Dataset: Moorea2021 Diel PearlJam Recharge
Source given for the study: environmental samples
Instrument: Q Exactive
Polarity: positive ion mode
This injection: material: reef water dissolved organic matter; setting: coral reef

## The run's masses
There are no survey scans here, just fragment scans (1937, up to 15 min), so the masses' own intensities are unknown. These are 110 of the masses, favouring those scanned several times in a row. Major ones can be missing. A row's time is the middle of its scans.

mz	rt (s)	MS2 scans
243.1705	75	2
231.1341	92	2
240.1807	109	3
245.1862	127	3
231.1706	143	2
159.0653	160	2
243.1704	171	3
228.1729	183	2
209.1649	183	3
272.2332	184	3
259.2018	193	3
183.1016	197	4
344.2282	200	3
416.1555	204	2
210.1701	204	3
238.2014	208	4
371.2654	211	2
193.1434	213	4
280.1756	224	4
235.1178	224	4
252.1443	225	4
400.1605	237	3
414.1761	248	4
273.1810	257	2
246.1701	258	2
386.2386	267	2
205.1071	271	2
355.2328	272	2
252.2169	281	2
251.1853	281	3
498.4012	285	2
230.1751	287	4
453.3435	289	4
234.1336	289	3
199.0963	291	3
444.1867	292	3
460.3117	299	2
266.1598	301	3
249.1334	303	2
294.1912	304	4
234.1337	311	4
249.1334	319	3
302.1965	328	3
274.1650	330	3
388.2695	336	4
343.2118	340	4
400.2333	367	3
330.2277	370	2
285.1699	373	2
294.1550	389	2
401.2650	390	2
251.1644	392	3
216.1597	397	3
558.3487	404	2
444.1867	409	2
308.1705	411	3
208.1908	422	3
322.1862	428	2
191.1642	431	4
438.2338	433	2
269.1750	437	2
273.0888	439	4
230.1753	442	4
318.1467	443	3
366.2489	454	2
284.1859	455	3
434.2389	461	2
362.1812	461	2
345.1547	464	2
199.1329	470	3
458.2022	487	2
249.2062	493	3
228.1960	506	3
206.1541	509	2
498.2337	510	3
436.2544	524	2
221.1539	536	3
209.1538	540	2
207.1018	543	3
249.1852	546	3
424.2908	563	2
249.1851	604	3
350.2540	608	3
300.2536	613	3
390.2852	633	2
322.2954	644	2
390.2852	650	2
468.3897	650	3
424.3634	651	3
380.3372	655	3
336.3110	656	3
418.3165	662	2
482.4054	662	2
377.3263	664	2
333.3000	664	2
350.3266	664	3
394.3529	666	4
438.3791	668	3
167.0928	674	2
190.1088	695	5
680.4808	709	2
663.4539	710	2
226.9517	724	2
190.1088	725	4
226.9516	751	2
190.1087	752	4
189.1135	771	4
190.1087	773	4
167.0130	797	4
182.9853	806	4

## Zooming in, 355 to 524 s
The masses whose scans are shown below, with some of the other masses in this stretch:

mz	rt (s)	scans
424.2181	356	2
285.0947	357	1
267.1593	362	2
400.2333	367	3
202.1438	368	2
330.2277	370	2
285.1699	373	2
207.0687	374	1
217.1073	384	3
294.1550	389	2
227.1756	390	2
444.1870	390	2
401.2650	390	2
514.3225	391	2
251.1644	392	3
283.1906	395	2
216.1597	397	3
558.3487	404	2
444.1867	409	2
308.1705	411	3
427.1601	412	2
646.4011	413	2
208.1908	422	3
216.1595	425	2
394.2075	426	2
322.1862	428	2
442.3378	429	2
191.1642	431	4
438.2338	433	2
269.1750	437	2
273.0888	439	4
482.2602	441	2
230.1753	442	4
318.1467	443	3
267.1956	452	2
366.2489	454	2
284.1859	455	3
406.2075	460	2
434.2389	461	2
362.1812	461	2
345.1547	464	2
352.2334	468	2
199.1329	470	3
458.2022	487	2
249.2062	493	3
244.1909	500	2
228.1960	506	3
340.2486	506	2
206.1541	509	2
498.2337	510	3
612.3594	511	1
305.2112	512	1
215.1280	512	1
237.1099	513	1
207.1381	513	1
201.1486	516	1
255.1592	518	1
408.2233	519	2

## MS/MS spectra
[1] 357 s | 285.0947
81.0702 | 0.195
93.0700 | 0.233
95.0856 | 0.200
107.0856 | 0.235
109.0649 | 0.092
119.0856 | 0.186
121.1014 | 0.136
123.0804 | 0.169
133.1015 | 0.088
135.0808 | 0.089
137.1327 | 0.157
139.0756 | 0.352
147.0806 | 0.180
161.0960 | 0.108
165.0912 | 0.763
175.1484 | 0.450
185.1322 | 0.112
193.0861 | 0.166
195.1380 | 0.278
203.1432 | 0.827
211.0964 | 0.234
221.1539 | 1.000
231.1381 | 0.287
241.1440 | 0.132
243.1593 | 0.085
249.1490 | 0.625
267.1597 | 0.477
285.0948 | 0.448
Composition C11H18NaO7+; not identified further. This ion alone may not settle the call. Much of the strong signal is not assigned to this ion.

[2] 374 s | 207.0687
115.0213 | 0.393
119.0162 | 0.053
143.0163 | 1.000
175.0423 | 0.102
Neutral losses: CH4O to 175.0423. Tentative formulas, best first: C8H15O4S+, score 0.89. Assuming C8H15O4S+: assigned ions: 175.0423 C7H11O3S+, 143.0163 C6H7O2S+, 119.0162 C4H7O2S+, 115.0213 C5H7OS+.

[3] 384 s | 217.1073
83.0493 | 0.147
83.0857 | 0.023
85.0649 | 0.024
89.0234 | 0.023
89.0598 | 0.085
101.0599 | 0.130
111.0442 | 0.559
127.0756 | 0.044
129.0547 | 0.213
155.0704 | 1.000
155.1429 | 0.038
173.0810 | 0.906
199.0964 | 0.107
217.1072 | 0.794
Composition C10H17O5+; not identified further.
Peak formulas, by exact mass:
- m/z 217.1072 C10H17O5+ precursor
- m/z 199.0964 C10H15O4+
- m/z 173.0810 C8H13O4+
- m/z 155.0704 C8H11O3+
- m/z 129.0547 C6H9O3+
- m/z 127.0756 C7H11O2+
- m/z 111.0442 C6H7O2+
- m/z 101.0599 C5H9O2+
- m/z 89.0598 C4H9O2+
- m/z 83.0493 C5H7O+

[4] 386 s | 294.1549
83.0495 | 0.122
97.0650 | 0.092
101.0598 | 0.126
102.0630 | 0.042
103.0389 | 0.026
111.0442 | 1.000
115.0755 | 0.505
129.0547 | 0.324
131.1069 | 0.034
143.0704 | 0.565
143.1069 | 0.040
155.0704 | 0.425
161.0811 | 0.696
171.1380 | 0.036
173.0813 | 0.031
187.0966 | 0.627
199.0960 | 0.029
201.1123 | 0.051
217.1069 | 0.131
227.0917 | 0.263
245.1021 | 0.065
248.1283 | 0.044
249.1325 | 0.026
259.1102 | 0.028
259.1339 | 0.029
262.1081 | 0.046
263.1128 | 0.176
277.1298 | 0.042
Composition C12H24NO7+; not identified further.
Peak formulas, by exact mass:
- m/z 277.1298 C12H21O7+
- m/z 263.1128 C11H19O7+
- m/z 245.1021 C11H17O6+
- m/z 227.0917 C11H15O5+
- m/z 217.1069 C10H17O5+
- m/z 201.1123 C10H17O4+
- m/z 187.0966 C9H15O4+
- m/z 161.0811 C7H13O4+
- m/z 155.0704 C8H11O3+
- m/z 143.0704 C7H11O3+
- m/z 129.0547 C6H9O3+
- m/z 115.0755 C6H11O2+
- m/z 111.0442 C6H7O2+
- m/z 101.0598 C5H9O2+
- m/z 97.0650 C6H9O+
- m/z 83.0495 C5H7O+

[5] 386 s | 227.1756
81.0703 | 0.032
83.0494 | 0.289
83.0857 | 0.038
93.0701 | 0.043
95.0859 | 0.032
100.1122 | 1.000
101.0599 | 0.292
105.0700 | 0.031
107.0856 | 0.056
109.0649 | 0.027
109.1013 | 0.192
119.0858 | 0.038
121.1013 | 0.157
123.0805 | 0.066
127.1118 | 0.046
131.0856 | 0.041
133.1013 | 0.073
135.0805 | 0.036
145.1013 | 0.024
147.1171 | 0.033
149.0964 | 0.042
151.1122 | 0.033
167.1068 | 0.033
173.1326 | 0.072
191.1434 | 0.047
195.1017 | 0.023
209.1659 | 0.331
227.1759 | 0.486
Composition C12H23N2O2+; not identified further.
Peak formulas, by exact mass:
- m/z 227.1759 C12H23N2O2+ precursor
- m/z 209.1659 C12H21N2O+
- m/z 149.0964 C10H13O+
- m/z 133.1013 C10H13+
- m/z 131.0856 C10H11+
- m/z 127.1118 C8H15O+
- m/z 123.0805 C8H11O+
- m/z 121.1013 C9H13+
- m/z 109.1013 C8H13+
- m/z 107.0856 C8H11+
- m/z 101.0599 C5H9O2+
- m/z 100.1122 C6H14N+
- m/z 93.0701 C7H9+
- m/z 83.0494 C5H7O+

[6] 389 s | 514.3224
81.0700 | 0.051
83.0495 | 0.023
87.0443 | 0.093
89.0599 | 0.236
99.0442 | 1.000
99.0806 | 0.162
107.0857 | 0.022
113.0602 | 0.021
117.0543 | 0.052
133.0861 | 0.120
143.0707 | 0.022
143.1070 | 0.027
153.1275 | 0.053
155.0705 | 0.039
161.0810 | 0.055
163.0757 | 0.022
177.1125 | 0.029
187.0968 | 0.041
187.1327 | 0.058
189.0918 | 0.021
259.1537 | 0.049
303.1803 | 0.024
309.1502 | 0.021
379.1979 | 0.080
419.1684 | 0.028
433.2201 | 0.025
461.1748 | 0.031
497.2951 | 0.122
Likely formula C23H44O11 ([M+NH4]+, ion C23H48NO11+).
Peak formulas, by exact mass:
- m/z 497.2951 C23H45O11+
- m/z 259.1537 C13H23O5+
- m/z 187.1327 C10H19O3+
- m/z 187.0968 C9H15O4+
- m/z 161.0810 C7H13O4+
- m/z 153.1275 C10H17O+
- m/z 133.0861 C6H13O3+
- m/z 117.0543 C5H9O3+
- m/z 99.0806 C6H11O+
- m/z 99.0442 C5H7O2+
- m/z 89.0599 C4H9O2+
- m/z 87.0443 C4H7O2+
- m/z 81.0700 C6H9+

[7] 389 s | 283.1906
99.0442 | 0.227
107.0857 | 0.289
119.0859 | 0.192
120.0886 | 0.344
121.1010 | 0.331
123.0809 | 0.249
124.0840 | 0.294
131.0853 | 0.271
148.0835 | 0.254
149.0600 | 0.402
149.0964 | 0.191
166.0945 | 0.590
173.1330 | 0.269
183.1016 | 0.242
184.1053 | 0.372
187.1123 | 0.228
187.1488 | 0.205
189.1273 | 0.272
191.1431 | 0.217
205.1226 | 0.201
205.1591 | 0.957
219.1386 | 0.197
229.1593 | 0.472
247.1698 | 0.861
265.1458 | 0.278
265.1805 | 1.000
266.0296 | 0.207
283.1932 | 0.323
Likely formula C16H26O4 ([M+H]+, ion C16H27O4+).
Peak formulas, by exact mass:
- m/z 283.1932 C16H27O4+ precursor
- m/z 265.1805 C16H25O3+
- m/z 247.1698 C16H23O2+
- m/z 229.1593 C16H21O+
- m/z 219.1386 C14H19O2+
- m/z 205.1591 C14H21O+
- m/z 205.1226 C13H17O2+
- m/z 191.1431 C13H19O+
- m/z 189.1273 C13H17O+
- m/z 187.1488 C14H19+
- m/z 187.1123 C13H15O+
- m/z 183.1016 C10H15O3+
- m/z 173.1330 C13H17+
- m/z 149.0964 C10H13O+
- m/z 149.0600 C9H9O2+
- m/z 131.0853 C10H11+
- m/z 123.0809 C8H11O+
- m/z 121.1010 C9H13+
- m/z 119.0859 C9H11+
- m/z 107.0857 C8H11+
- m/z 99.0442 C5H7O2+

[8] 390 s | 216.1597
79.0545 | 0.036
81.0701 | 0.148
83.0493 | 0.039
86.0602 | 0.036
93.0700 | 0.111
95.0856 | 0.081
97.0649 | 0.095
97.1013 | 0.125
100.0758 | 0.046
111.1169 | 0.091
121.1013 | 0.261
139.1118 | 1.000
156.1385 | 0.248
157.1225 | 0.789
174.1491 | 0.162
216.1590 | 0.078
Likely formula C11H21NO3 ([M+H]+, ion C11H22NO3+).
Peak formulas, by exact mass:
- m/z 216.1590 C11H22NO3+ precursor
- m/z 174.1491 C9H20NO2+
- m/z 157.1225 C9H17O2+
- m/z 156.1385 C9H18NO+
- m/z 139.1118 C9H15O+
- m/z 121.1013 C9H13+
- m/z 111.1169 C8H15+
- m/z 100.0758 C5H10NO+
- m/z 97.1013 C7H13+
- m/z 97.0649 C6H9O+
- m/z 95.0856 C7H11+
- m/z 93.0700 C7H9+
- m/z 81.0701 C6H9+

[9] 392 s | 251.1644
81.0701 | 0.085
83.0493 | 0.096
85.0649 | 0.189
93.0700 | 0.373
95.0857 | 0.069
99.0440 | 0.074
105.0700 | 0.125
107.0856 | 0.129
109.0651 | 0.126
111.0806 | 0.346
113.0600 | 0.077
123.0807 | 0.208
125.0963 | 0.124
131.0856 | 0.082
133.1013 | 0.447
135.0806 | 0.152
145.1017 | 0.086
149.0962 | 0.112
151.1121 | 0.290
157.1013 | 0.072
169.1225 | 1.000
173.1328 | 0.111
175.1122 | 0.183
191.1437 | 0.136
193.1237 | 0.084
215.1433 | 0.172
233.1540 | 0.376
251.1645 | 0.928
Composition C15H23O3+; not identified further.
Peak formulas, by exact mass:
- m/z 251.1645 C15H23O3+ precursor
- m/z 233.1540 C15H21O2+
- m/z 215.1433 C15H19O+
- m/z 191.1437 C13H19O+
- m/z 175.1122 C12H15O+
- m/z 173.1328 C13H17+
- m/z 169.1225 C10H17O2+
- m/z 157.1013 C12H13+
- m/z 151.1121 C10H15O+
- m/z 149.0962 C10H13O+
- m/z 145.1017 C11H13+
- m/z 135.0806 C9H11O+
- m/z 133.1013 C10H13+
- m/z 131.0856 C10H11+
- m/z 125.0963 C8H13O+
- m/z 123.0807 C8H11O+
- m/z 113.0600 C6H9O2+
- m/z 111.0806 C7H11O+
- m/z 109.0651 C7H9O+
- m/z 107.0856 C8H11+
- m/z 105.0700 C8H9+
- m/z 99.0440 C5H7O2+
- m/z 95.0857 C7H11+
- m/z 93.0700 C7H9+
- m/z 85.0649 C5H9O+
- m/z 83.0493 C5H7O+
- m/z 81.0701 C6H9+

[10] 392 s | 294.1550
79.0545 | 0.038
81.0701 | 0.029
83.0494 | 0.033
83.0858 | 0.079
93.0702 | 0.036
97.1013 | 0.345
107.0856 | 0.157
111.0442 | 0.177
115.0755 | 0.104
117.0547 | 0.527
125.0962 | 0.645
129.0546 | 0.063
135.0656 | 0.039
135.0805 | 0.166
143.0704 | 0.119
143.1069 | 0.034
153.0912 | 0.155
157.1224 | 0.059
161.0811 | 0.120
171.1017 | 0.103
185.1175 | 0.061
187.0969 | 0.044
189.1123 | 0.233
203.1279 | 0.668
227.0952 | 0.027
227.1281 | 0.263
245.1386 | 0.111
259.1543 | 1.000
Likely formula C12H20O7 ([M+NH4]+, ion C12H24NO7+).
Peak formulas, by exact mass:
- m/z 203.1279 C10H19O4+
- m/z 189.1123 C9H17O4+
- m/z 187.0969 C9H15O4+
- m/z 185.1175 C10H17O3+
- m/z 171.1017 C9H15O3+
- m/z 161.0811 C7H13O4+
- m/z 157.1224 C9H17O2+
- m/z 153.0912 C9H13O2+
- m/z 143.0704 C7H11O3+
- m/z 135.0805 C9H11O+
- m/z 129.0546 C6H9O3+
- m/z 125.0962 C8H13O+
- m/z 117.0547 C5H9O3+
- m/z 115.0755 C6H11O2+
- m/z 111.0442 C6H7O2+
- m/z 107.0856 C8H11+
- m/z 97.1013 C7H13+
- m/z 83.0858 C6H11+

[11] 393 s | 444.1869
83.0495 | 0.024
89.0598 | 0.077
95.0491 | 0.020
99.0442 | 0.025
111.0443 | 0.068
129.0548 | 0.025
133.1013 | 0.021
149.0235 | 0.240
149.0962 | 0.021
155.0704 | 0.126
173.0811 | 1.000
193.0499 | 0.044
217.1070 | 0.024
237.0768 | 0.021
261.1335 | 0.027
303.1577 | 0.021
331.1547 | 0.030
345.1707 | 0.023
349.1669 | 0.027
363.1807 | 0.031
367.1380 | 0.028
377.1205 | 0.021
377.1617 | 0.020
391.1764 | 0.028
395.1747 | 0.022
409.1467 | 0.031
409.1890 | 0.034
Likely formula C20H26O10 ([M+NH4]+, ion C20H30NO10+).
Structure candidates for C20H26O10 [M+NH4]+, most likely first:
- O=C(O)CCCCC(=O)OCCOCCOCCOC(=O)c1ccccc1C(=O)O (in silico): 0.14
- none of these: 0.86
Peak formulas, by exact mass:
- m/z 193.0499 C10H9O4+
- m/z 173.0811 C8H13O4+
- m/z 155.0704 C8H11O3+
- m/z 149.0235 C8H5O3+
- m/z 111.0443 C6H7O2+
- m/z 89.0598 C4H9O2+

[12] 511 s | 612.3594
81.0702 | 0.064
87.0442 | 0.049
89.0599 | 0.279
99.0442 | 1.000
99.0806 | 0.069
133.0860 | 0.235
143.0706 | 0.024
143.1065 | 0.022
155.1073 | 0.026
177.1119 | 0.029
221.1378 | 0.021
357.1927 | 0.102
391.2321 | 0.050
Likely formula C28H50O13 ([M+NH4]+, ion C28H54NO13+).
Peak formulas, by exact mass:
- m/z 391.2321 C19H35O8+
- m/z 133.0860 C6H13O3+
- m/z 99.0806 C6H11O+
- m/z 99.0442 C5H7O2+
- m/z 89.0599 C4H9O2+
- m/z 87.0442 C4H7O2+
- m/z 81.0702 C6H9+

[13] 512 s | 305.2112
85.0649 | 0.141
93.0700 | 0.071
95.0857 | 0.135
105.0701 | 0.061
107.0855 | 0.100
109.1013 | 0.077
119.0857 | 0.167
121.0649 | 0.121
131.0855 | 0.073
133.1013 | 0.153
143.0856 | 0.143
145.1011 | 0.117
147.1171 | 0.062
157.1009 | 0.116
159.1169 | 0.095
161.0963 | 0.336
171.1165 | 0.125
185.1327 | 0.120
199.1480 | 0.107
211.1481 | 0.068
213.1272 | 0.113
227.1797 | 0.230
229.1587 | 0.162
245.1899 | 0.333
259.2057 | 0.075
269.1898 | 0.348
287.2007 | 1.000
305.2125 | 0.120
Composition C19H29O3+; not identified further.
Peak formulas, by exact mass:
- m/z 305.2125 C19H29O3+ precursor
- m/z 287.2007 C19H27O2+
- m/z 269.1898 C19H25O+
- m/z 259.2057 C18H27O+
- m/z 245.1899 C17H25O+
- m/z 229.1587 C16H21O+
- m/z 227.1797 C17H23+
- m/z 211.1481 C16H19+
- m/z 199.1480 C15H19+
- m/z 185.1327 C14H17+
- m/z 171.1165 C13H15+
- m/z 161.0963 C11H13O+
- m/z 159.1169 C12H15+
- m/z 157.1009 C12H13+
- m/z 147.1171 C11H15+
- m/z 145.1011 C11H13+
- m/z 143.0856 C11H11+
- m/z 133.1013 C10H13+
- m/z 131.0855 C10H11+
- m/z 121.0649 C8H9O+
- m/z 119.0857 C9H11+
- m/z 109.1013 C8H13+
- m/z 107.0855 C8H11+
- m/z 105.0701 C8H9+
- m/z 95.0857 C7H11+
- m/z 93.0700 C7H9+
- m/z 85.0649 C5H9O+

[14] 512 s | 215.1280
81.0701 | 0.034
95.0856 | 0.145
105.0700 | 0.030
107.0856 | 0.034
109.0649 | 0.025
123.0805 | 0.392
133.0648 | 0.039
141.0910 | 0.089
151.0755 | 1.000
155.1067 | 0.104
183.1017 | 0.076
Likely formula C11H18O4 ([M+H]+, ion C11H19O4+). Class: Fatty Acyls.
Structure candidates for C11H18O4 [M+H]+, most likely first:
- COC(=O)CCC=CCCCC(=O)OC (in silico): 0.11
- dimethyl 2-(4-methylpent-4-enyl)propanedioate, C=C(C)CCCC(C(=O)OC)C(=O)OC: 0.09
- dimethyl (Z)-3-methyloct-2-enedioate, COC(=O)C=C(C)CCCCC(=O)OC: 0.04
- none of these: 0.76
Peak formulas, by exact mass:
- m/z 183.1017 C10H15O3+
- m/z 155.1067 C9H15O2+
- m/z 151.0755 C9H11O2+
- m/z 141.0910 C8H13O2+
- m/z 123.0805 C8H11O+
- m/z 95.0856 C7H11+

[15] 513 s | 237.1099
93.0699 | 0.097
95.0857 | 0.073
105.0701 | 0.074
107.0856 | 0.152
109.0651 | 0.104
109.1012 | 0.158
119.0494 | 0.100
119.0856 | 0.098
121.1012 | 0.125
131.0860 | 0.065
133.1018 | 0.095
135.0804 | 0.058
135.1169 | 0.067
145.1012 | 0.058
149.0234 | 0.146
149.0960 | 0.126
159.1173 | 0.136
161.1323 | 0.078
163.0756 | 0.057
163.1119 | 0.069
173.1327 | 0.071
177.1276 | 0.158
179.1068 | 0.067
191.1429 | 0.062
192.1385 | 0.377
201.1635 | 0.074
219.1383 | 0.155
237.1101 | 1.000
Comes out with scan 14, and together they fit one molecule, C11H18O4, as [M+H]+ there and [M+Na]+ here. That would make the ion C11H18NaO4+.
Peak formulas, by exact mass:
- m/z 237.1101 C11H18NaO4+ precursor
- m/z 179.1068 C11H15O2+
- m/z 163.1119 C11H15O+
- m/z 163.0756 C10H11O2+
- m/z 149.0960 C10H13O+
- m/z 145.1012 C11H13+
- m/z 135.1169 C10H15+
- m/z 135.0804 C9H11O+
- m/z 133.1018 C10H13+
- m/z 131.0860 C10H11+
- m/z 121.1012 C9H13+
- m/z 119.0856 C9H11+
- m/z 119.0494 C8H7O+
- m/z 109.1012 C8H13+
- m/z 109.0651 C7H9O+
- m/z 107.0856 C8H11+
- m/z 105.0701 C8H9+
- m/z 95.0857 C7H11+
- m/z 93.0699 C7H9+

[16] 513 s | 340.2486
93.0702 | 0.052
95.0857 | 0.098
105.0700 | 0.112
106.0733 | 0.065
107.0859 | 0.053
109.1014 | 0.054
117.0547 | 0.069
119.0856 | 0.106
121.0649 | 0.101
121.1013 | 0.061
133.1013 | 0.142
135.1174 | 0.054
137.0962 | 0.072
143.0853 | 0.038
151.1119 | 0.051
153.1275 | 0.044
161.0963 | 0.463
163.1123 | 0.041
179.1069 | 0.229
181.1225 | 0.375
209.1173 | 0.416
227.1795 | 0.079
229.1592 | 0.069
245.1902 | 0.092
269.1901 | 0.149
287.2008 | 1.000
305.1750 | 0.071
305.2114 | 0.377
Composition C19H34NO4+; not identified further.
Peak formulas, by exact mass:
- m/z 305.2114 C19H29O3+
- m/z 287.2008 C19H27O2+
- m/z 269.1901 C19H25O+
- m/z 245.1902 C17H25O+
- m/z 229.1592 C16H21O+
- m/z 227.1795 C17H23+
- m/z 209.1173 C12H17O3+
- m/z 181.1225 C11H17O2+
- m/z 179.1069 C11H15O2+
- m/z 163.1123 C11H15O+
- m/z 161.0963 C11H13O+
- m/z 153.1275 C10H17O+
- m/z 151.1119 C10H15O+
- m/z 137.0962 C9H13O+
- m/z 135.1174 C10H15+
- m/z 133.1013 C10H13+
- m/z 121.1013 C9H13+
- m/z 121.0649 C8H9O+
- m/z 119.0856 C9H11+
- m/z 117.0547 C5H9O3+
- m/z 109.1014 C8H13+
- m/z 107.0859 C8H11+
- m/z 105.0700 C8H9+
- m/z 95.0857 C7H11+
- m/z 93.0702 C7H9+

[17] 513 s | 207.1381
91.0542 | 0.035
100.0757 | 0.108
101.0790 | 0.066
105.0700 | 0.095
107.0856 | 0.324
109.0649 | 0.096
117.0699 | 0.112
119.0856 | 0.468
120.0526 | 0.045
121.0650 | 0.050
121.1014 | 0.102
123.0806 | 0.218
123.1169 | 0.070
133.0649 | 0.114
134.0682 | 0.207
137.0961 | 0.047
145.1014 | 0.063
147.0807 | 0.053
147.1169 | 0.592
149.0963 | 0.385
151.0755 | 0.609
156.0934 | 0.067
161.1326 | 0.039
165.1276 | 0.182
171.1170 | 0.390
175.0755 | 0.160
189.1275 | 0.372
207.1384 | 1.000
Composition C13H19O2+; not identified further.
Peak formulas, by exact mass:
- m/z 207.1384 C13H19O2+ precursor
- m/z 189.1275 C13H17O+
- m/z 171.1170 C13H15+
- m/z 165.1276 C11H17O+
- m/z 161.1326 C12H17+
- m/z 156.0934 C12H12+•
- m/z 151.0755 C9H11O2+
- m/z 149.0963 C10H13O+
- m/z 147.1169 C11H15+
- m/z 147.0807 C10H11O+
- m/z 145.1014 C11H13+
- m/z 137.0961 C9H13O+
- m/z 133.0649 C9H9O+
- m/z 123.1169 C9H15+
- m/z 123.0806 C8H11O+
- m/z 121.1014 C9H13+
- m/z 121.0650 C8H9O+
- m/z 119.0856 C9H11+
- m/z 117.0699 C9H9+
- m/z 109.0649 C7H9O+
- m/z 107.0856 C8H11+
- m/z 105.0700 C8H9+
- m/z 91.0542 C7H7+

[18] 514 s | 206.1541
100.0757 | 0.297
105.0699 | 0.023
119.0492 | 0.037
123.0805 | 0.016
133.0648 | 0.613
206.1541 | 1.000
Likely formula C13H19NO ([M+H]+, ion C13H20NO+). Class: Benzene and substituted derivatives.
Peak formulas, by exact mass:
- m/z 206.1541 C13H20NO+ precursor
- m/z 133.0648 C9H9O+
- m/z 119.0492 C8H7O+
- m/z 100.0757 C5H10NO+

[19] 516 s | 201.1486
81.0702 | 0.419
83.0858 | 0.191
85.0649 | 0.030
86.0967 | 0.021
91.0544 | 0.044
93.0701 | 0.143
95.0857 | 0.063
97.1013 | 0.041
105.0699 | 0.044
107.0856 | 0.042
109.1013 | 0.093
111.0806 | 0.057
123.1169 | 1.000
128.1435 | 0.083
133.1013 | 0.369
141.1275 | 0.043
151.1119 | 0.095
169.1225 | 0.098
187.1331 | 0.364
Likely formula C11H20O3 ([M+H]+, ion C11H21O3+). Class: Fatty Acyls.
Structure candidates for C11H20O3 [M+H]+, most likely first:
- Methyl 9-oxodecanoate, COC(=O)CCCCCCCC(C)=O: 0.43
- methyl (2S,4S,6R)-2,4,6-trimethyl-7-oxoheptanoate, COC(=O)C(C)CC(C)CC(C)C=O: 0.05
- none of these: 0.52
Peak formulas, by exact mass:
- m/z 187.1331 C10H19O3+
- m/z 169.1225 C10H17O2+
- m/z 151.1119 C10H15O+
- m/z 141.1275 C9H17O+
- m/z 133.1013 C10H13+
- m/z 123.1169 C9H15+
- m/z 111.0806 C7H11O+
- m/z 109.1013 C8H13+
- m/z 107.0856 C8H11+
- m/z 105.0699 C8H9+
- m/z 97.1013 C7H13+
- m/z 95.0857 C7H11+
- m/z 93.0701 C7H9+
- m/z 91.0544 C7H7+
- m/z 83.0858 C6H11+
- m/z 81.0702 C6H9+

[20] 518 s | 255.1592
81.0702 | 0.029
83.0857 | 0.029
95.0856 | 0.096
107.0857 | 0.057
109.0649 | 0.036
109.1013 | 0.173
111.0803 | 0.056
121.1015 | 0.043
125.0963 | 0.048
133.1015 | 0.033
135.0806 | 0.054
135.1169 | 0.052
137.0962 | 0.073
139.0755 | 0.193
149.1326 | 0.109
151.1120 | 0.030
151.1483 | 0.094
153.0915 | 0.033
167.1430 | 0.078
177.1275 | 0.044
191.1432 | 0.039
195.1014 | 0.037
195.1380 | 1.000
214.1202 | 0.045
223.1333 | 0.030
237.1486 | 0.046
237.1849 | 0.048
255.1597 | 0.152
Composition C14H23O4+; not identified further.
Peak formulas, by exact mass:
- m/z 255.1597 C14H23O4+ precursor
- m/z 237.1486 C14H21O3+
- m/z 195.1380 C12H19O2+
- m/z 177.1275 C12H17O+
- m/z 167.1430 C11H19O+
- m/z 151.1483 C11H19+
- m/z 149.1326 C11H17+
- m/z 139.0755 C8H11O2+
- m/z 137.0962 C9H13O+
- m/z 135.1169 C10H15+
- m/z 135.0806 C9H11O+
- m/z 125.0963 C8H13O+
- m/z 121.1015 C9H13+
- m/z 111.0803 C7H11O+
- m/z 109.1013 C8H13+
- m/z 107.0857 C8H11+
- m/z 95.0856 C7H11+

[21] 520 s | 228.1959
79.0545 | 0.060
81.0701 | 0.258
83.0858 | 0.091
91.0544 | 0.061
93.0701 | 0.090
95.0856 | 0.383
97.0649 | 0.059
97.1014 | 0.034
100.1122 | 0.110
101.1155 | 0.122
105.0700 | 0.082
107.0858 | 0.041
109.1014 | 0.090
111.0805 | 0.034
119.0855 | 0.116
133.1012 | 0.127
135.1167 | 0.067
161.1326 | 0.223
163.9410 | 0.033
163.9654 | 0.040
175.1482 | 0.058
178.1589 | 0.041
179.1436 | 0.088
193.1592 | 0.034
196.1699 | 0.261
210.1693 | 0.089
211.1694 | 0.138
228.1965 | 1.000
Likely formula C13H25NO2 ([M+H]+, ion C13H26NO2+).
Peak formulas, by exact mass:
- m/z 228.1965 C13H26NO2+ precursor
- m/z 211.1694 C13H23O2+
- m/z 196.1699 C12H22NO+
- m/z 193.1592 C13H21O+
- m/z 179.1436 C12H19O+
- m/z 178.1589 C12H20N+
- m/z 175.1482 C13H19+
- m/z 161.1326 C12H17+
- m/z 135.1167 C10H15+
- m/z 133.1012 C10H13+
- m/z 119.0855 C9H11+
- m/z 111.0805 C7H11O+
- m/z 109.1014 C8H13+
- m/z 107.0858 C8H11+
- m/z 105.0700 C8H9+
- m/z 100.1122 C6H14N+
- m/z 97.1014 C7H13+
- m/z 97.0649 C6H9O+
- m/z 95.0856 C7H11+
- m/z 93.0701 C7H9+
- m/z 91.0544 C7H7+
- m/z 83.0858 C6H11+
- m/z 81.0701 C6H9+
- m/z 79.0545 C6H7+

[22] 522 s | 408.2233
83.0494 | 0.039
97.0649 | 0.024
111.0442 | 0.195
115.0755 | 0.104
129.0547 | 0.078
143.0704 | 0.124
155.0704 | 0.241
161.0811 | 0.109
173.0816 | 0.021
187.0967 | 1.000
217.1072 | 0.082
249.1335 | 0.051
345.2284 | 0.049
Likely formula C18H30O9 ([M+NH4]+, ion C18H34NO9+). Class: Carboxylic acids and derivatives.
Structure candidates for C18H30O9 [M+NH4]+, most likely first:
- COC(=O)CCCCC(=O)OCCOCCOC(=O)CCCCC(=O)OC (in silico): 0.16
- CCCC(C(=O)OC)C(=O)OCCOCCOC(=O)C(CCC)C(=O)OC: 0.05
- COC(=O)C(C(=O)OCCOCCOC(=O)C(C(=O)OC)C(C)C)C(C)C: 0.05
- none of these: 0.74
Peak formulas, by exact mass:
- m/z 249.1335 C11H21O6+
- m/z 217.1072 C10H17O5+
- m/z 187.0967 C9H15O4+
- m/z 161.0811 C7H13O4+
- m/z 155.0704 C8H11O3+
- m/z 143.0704 C7H11O3+
- m/z 129.0547 C6H9O3+
- m/z 115.0755 C6H11O2+
- m/z 111.0442 C6H7O2+

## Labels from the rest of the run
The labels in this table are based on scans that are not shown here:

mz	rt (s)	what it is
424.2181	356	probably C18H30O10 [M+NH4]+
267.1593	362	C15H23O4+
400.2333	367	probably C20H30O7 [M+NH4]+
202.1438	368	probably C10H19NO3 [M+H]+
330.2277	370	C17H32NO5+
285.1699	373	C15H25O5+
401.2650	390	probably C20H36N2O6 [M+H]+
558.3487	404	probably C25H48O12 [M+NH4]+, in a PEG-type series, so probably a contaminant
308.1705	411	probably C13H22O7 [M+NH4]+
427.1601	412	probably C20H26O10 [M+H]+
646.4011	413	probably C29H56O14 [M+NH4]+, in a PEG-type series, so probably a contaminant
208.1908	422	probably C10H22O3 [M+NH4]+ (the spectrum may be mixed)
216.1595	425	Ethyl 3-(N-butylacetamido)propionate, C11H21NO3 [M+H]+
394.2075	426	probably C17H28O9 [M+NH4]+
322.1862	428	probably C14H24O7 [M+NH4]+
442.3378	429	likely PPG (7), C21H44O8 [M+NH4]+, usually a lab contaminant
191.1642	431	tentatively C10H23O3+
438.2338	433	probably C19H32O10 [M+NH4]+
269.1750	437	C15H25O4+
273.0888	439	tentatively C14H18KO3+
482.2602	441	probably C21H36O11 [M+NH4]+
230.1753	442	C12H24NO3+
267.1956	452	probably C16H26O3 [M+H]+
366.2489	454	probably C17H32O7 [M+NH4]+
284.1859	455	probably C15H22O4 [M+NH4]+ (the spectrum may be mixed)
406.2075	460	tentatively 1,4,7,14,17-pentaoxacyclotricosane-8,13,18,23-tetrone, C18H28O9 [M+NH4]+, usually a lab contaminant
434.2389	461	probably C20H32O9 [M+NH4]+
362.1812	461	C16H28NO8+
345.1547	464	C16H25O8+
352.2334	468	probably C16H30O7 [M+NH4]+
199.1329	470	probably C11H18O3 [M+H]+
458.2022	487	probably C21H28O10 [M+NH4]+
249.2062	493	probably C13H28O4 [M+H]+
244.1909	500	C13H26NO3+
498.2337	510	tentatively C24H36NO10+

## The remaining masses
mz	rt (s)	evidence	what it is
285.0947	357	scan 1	probably C11H18NaO7+ (the spectrum may be mixed)
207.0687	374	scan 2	unassigned
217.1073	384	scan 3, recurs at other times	C10H17O5+ (perhaps background, or a peak's tail)
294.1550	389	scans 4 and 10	probably C12H20O7 [M+NH4]+
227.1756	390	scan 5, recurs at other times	C12H23N2O2+ (perhaps background, or a peak's tail)
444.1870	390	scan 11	probably C20H26O10 [M+NH4]+
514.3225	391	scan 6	probably C23H44O11 [M+NH4]+, in a PEG-type series, so probably a contaminant
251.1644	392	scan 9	C15H23O3+
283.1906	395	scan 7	probably C16H26O4 [M+H]+
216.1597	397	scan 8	probably C11H21NO3 [M+H]+
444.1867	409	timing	probably [M+NH4]+ of the molecule that gives 427.1601 (C20H26O10)
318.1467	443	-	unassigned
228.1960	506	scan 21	probably C13H25NO2 [M+H]+
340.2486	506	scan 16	C19H34NO4+
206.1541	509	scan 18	probably C13H19NO [M+H]+
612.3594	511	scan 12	probably C28H50O13 [M+NH4]+
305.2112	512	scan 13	C19H29O3+
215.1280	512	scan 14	probably C11H18O4 [M+H]+
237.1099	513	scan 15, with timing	probably [M+Na]+ of the molecule that gives 215.1280 (C11H18O4)
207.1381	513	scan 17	C13H19O2+
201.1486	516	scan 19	probably C11H20O3 [M+H]+
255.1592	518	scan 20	C14H23O4+
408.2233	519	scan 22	probably C18H30O9 [M+NH4]+

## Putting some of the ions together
- At 412 s, 2 masses probably come from one molecule, C20H26O10: 427.1601 [M+H]+ and 444.1867 [M+NH4]+.
- At 512 s, 2 masses probably come from one molecule, C11H18O4: 215.1280 [M+H]+ and 237.1099 [M+Na]+.